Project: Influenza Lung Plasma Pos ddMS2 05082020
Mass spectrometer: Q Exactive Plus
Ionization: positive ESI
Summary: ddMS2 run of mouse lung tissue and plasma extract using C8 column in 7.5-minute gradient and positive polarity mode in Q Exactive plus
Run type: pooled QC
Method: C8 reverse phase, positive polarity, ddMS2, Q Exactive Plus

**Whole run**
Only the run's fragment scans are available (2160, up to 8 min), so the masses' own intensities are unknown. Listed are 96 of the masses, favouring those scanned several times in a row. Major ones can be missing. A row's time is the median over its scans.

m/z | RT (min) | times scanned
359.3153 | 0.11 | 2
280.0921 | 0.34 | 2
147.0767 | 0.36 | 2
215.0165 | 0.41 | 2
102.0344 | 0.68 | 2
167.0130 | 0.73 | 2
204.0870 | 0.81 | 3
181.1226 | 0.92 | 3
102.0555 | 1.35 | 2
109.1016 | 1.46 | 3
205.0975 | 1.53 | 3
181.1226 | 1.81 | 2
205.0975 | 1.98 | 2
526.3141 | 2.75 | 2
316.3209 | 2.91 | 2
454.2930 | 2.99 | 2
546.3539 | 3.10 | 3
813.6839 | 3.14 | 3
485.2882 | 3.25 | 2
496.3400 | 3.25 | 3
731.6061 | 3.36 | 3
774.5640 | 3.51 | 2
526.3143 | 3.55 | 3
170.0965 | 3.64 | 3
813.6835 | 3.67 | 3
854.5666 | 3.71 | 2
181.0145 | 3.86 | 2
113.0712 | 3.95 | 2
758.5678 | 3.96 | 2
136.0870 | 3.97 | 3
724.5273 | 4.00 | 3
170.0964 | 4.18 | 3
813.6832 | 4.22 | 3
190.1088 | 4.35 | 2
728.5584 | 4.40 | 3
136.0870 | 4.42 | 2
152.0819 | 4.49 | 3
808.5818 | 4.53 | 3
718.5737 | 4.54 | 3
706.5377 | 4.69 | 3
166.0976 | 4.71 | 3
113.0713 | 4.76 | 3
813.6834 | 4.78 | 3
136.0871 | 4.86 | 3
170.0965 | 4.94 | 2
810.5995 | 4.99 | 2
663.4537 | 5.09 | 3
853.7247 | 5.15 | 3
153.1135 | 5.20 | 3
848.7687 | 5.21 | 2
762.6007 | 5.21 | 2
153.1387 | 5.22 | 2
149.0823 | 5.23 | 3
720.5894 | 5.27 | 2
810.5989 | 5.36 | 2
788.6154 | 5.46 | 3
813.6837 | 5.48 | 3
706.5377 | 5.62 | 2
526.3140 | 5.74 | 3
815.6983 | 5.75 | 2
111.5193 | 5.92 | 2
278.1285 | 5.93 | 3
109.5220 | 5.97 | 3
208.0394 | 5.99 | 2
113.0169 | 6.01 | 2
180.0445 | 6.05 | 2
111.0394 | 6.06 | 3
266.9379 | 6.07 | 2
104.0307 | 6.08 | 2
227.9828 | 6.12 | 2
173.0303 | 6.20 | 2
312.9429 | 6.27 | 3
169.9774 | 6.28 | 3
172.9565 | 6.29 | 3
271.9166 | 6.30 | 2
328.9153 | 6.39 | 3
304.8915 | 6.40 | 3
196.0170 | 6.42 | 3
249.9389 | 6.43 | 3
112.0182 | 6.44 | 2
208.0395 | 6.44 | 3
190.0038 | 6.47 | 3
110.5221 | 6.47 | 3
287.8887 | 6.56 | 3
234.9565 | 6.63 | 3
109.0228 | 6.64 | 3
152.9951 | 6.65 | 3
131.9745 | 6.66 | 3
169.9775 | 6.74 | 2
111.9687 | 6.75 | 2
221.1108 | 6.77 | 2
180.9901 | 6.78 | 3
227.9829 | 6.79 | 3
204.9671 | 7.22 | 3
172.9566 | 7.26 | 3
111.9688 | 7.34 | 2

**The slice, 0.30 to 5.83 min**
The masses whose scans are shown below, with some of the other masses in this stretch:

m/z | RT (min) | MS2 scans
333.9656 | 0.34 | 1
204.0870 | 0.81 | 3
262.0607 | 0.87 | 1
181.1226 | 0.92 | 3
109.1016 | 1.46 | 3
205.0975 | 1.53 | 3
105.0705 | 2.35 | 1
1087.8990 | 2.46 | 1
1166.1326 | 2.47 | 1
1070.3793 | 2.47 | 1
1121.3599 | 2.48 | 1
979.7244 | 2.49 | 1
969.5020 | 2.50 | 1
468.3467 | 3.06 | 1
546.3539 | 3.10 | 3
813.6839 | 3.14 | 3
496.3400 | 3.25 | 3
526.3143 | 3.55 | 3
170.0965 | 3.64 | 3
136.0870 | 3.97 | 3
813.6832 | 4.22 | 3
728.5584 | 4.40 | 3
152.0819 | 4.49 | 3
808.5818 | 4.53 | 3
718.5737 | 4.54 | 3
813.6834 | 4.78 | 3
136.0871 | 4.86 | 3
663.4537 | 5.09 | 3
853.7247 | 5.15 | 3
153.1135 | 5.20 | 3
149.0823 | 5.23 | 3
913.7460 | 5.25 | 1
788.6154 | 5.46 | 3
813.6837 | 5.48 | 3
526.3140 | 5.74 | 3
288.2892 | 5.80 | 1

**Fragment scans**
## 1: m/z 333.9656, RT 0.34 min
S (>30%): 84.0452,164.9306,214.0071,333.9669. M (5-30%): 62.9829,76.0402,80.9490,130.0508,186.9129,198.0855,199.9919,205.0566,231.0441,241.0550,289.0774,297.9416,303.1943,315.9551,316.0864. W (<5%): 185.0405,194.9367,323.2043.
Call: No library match. No formula scored well. By mass alone: 130.0508 C5H8NO3+, 84.0452 C4H6NO+, 76.0402 C2H6NO2+. Possible markers: 84.0452 (glutamate or glutamine fragment).

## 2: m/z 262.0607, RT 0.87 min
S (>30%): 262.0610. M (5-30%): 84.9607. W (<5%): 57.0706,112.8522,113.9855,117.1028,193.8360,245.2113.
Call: Ion formula C12H14ClNNaO2+; adduct and structure open. This ion alone may not settle the call.

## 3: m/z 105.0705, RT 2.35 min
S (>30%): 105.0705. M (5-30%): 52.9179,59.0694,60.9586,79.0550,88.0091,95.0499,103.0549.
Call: Ion formula C8H9+; adduct and structure open.

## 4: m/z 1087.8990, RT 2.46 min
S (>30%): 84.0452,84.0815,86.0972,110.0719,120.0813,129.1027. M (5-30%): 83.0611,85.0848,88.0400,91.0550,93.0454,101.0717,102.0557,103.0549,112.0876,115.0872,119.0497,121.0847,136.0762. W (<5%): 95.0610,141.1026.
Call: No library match. No formula scored well. By mass alone: 120.0813 C8H10N+, 115.0872 C5H11N2O+, 112.0876 C5H10N3+, 110.0719 C5H8N3+, 103.0549 C8H7+, 102.0557 C4H8NO2+, 101.0717 C4H9N2O+, 93.0454 C5H5N2+, 91.0550 C7H7+, 88.0400 C3H6NO2+, 86.0972 C5H12N+, 84.0815 C5H10N+, 84.0452 C4H6NO+, 83.0611 C4H7N2+. Possible markers: 120.0813 (phenylalanine immonium), 110.0719 (histidine immonium), 91.0550 (benzyl or tropylium).

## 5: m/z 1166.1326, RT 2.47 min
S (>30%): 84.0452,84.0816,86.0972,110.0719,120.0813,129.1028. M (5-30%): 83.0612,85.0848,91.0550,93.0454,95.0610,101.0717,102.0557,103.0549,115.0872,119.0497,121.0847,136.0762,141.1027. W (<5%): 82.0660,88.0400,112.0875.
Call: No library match. No formula scored well. By mass alone: 120.0813 C8H10N+, 115.0872 C5H11N2O+, 110.0719 C5H8N3+, 103.0549 C8H7+, 102.0557 C4H8NO2+, 101.0717 C4H9N2O+, 95.0610 C5H7N2+, 93.0454 C5H5N2+, 91.0550 C7H7+, 86.0972 C5H12N+, 84.0816 C5H10N+, 84.0452 C4H6NO+, 83.0612 C4H7N2+. Possible markers: 120.0813 (phenylalanine immonium), 110.0719 (histidine immonium), 91.0550 (benzyl or tropylium).

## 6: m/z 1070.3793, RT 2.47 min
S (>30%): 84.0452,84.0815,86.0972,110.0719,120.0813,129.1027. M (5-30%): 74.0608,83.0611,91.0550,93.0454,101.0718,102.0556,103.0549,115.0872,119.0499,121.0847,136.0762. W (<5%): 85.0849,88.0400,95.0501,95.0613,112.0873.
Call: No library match. No formula scored well. By mass alone: 120.0813 C8H10N+, 115.0872 C5H11N2O+, 110.0719 C5H8N3+, 103.0549 C8H7+, 102.0556 C4H8NO2+, 101.0718 C4H9N2O+, 93.0454 C5H5N2+, 91.0550 C7H7+, 86.0972 C5H12N+, 84.0815 C5H10N+, 84.0452 C4H6NO+, 83.0611 C4H7N2+, 74.0608 C3H8NO+. Possible markers: 120.0813 (phenylalanine immonium), 110.0719 (histidine immonium), 91.0550 (benzyl or tropylium).

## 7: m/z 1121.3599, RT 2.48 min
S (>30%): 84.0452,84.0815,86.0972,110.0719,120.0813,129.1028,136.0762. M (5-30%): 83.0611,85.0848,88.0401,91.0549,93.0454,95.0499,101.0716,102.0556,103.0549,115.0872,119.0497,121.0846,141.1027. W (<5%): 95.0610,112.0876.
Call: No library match. No formula scored well. By mass alone: 120.0813 C8H10N+, 115.0872 C5H11N2O+, 110.0719 C5H8N3+, 103.0549 C8H7+, 102.0556 C4H8NO2+, 101.0716 C4H9N2O+, 95.0499 C6H7O+, 93.0454 C5H5N2+, 91.0549 C7H7+, 88.0401 C3H6NO2+, 86.0972 C5H12N+, 84.0815 C5H10N+, 84.0452 C4H6NO+, 83.0611 C4H7N2+. Possible markers: 120.0813 (phenylalanine immonium), 110.0719 (histidine immonium), 91.0549 (benzyl or tropylium).

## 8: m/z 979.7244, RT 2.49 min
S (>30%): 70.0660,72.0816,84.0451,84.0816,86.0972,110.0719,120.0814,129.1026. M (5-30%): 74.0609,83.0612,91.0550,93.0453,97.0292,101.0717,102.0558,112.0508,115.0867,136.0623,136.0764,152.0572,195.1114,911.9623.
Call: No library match. No formula scored well. By mass alone: 136.0764 C8H10NO+, 120.0814 C8H10N+, 115.0867 C5H11N2O+, 112.0508 C4H6N3O+, 110.0719 C5H8N3+, 102.0558 C4H8NO2+, 101.0717 C4H9N2O+, 97.0292 C5H5O2+, 93.0453 C5H5N2+, 91.0550 C7H7+, 86.0972 C5H12N+, 84.0816 C5H10N+, 84.0451 C4H6NO+, 83.0612 C4H7N2+, 74.0609 C3H8NO+, 72.0816 C4H10N+, 70.0660 C4H8N+. Possible markers: 136.0764 (tyrosine immonium), 120.0814 (phenylalanine immonium), 110.0719 (histidine immonium).

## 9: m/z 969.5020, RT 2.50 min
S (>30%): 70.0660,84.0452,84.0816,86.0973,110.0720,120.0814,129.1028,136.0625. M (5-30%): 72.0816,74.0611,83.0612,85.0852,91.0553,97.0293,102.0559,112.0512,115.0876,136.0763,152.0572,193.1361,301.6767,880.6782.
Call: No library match. No formula scored well. By mass alone: 136.0763 C8H10NO+, 136.0625 C5H6N5+, 120.0814 C8H10N+, 115.0876 C5H11N2O+, 112.0512 C4H6N3O+, 110.0720 C5H8N3+, 102.0559 C4H8NO2+, 97.0293 C5H5O2+, 91.0553 C7H7+, 86.0973 C5H12N+, 84.0816 C5H10N+, 84.0452 C4H6NO+, 83.0612 C4H7N2+, 74.0611 C3H8NO+, 72.0816 C4H10N+, 70.0660 C4H8N+. Possible markers: 136.0625 (protonated adenine), 120.0814 (phenylalanine immonium), 110.0720 (histidine immonium).

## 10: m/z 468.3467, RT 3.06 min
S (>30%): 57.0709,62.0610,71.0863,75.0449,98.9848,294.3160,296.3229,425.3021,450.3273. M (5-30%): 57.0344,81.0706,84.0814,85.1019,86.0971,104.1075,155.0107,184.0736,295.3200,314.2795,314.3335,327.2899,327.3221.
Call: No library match. No formula scored well. By mass alone: 104.1075 C5H14NO+, 86.0971 C5H12N+, 85.1019 C6H13+, 84.0814 C5H10N+, 81.0706 C6H9+, 75.0449 C3H7O2+, 71.0863 C5H11+, 62.0610 C2H8NO+, 57.0709 C4H9+, 57.0344 C3H5O+. Possible markers: 104.1075 (choline), 84.0814 (lysine or pipecolate immonium).

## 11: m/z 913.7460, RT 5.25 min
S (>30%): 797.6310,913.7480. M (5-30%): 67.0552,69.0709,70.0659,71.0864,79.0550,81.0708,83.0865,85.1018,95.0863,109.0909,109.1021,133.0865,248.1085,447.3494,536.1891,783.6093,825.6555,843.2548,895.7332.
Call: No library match. No formula scored well. By mass alone: 133.0865 C6H13O3+, 109.1021 C8H13+, 95.0863 C7H11+, 85.1018 C6H13+, 83.0865 C6H11+, 81.0708 C6H9+, 79.0550 C6H7+, 71.0864 C5H11+, 70.0659 C4H8N+, 69.0709 C5H9+, 67.0552 C5H7+. Possible markers: 133.0865 (polyethylene glycol unit), 70.0659 (proline immonium).

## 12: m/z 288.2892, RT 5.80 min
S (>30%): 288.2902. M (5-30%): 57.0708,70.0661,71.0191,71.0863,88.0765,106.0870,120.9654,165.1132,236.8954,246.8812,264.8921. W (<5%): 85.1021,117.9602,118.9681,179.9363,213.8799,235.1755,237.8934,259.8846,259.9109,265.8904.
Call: Ion formula C17H38NO2+; adduct and structure open.

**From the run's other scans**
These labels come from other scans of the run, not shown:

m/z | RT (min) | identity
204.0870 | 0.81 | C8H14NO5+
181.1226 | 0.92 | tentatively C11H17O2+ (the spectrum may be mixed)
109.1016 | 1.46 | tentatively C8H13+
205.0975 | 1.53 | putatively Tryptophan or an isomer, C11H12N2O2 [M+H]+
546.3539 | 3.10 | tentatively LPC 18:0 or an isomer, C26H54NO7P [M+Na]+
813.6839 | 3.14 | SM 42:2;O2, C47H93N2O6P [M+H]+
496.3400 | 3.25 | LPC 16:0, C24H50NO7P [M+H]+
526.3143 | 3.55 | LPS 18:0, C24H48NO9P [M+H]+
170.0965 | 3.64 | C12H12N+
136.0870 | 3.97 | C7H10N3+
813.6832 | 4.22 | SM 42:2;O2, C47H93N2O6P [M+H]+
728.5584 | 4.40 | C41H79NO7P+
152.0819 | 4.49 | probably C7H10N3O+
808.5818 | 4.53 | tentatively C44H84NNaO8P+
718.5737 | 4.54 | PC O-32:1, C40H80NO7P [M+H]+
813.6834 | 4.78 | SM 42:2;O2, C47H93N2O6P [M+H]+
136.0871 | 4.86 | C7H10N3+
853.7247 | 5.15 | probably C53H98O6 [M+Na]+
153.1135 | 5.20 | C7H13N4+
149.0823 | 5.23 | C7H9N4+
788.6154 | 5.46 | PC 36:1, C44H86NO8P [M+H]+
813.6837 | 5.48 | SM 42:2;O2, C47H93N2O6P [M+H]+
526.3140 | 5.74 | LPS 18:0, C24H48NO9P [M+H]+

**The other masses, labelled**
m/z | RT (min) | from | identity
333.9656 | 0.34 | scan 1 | unassigned
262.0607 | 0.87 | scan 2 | probably C12H14ClNNaO2+
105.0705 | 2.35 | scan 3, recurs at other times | probably C8H9+ (perhaps background, or a peak's tail)
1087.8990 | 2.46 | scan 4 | unassigned
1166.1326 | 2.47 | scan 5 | unassigned
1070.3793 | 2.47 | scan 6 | unassigned
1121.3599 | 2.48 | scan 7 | unassigned
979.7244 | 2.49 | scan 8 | unassigned
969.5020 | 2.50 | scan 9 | unassigned
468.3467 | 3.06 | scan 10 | unassigned
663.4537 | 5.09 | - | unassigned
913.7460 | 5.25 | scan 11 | unassigned
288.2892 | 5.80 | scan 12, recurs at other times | probably C17H38NO2+ (perhaps background, or a peak's tail)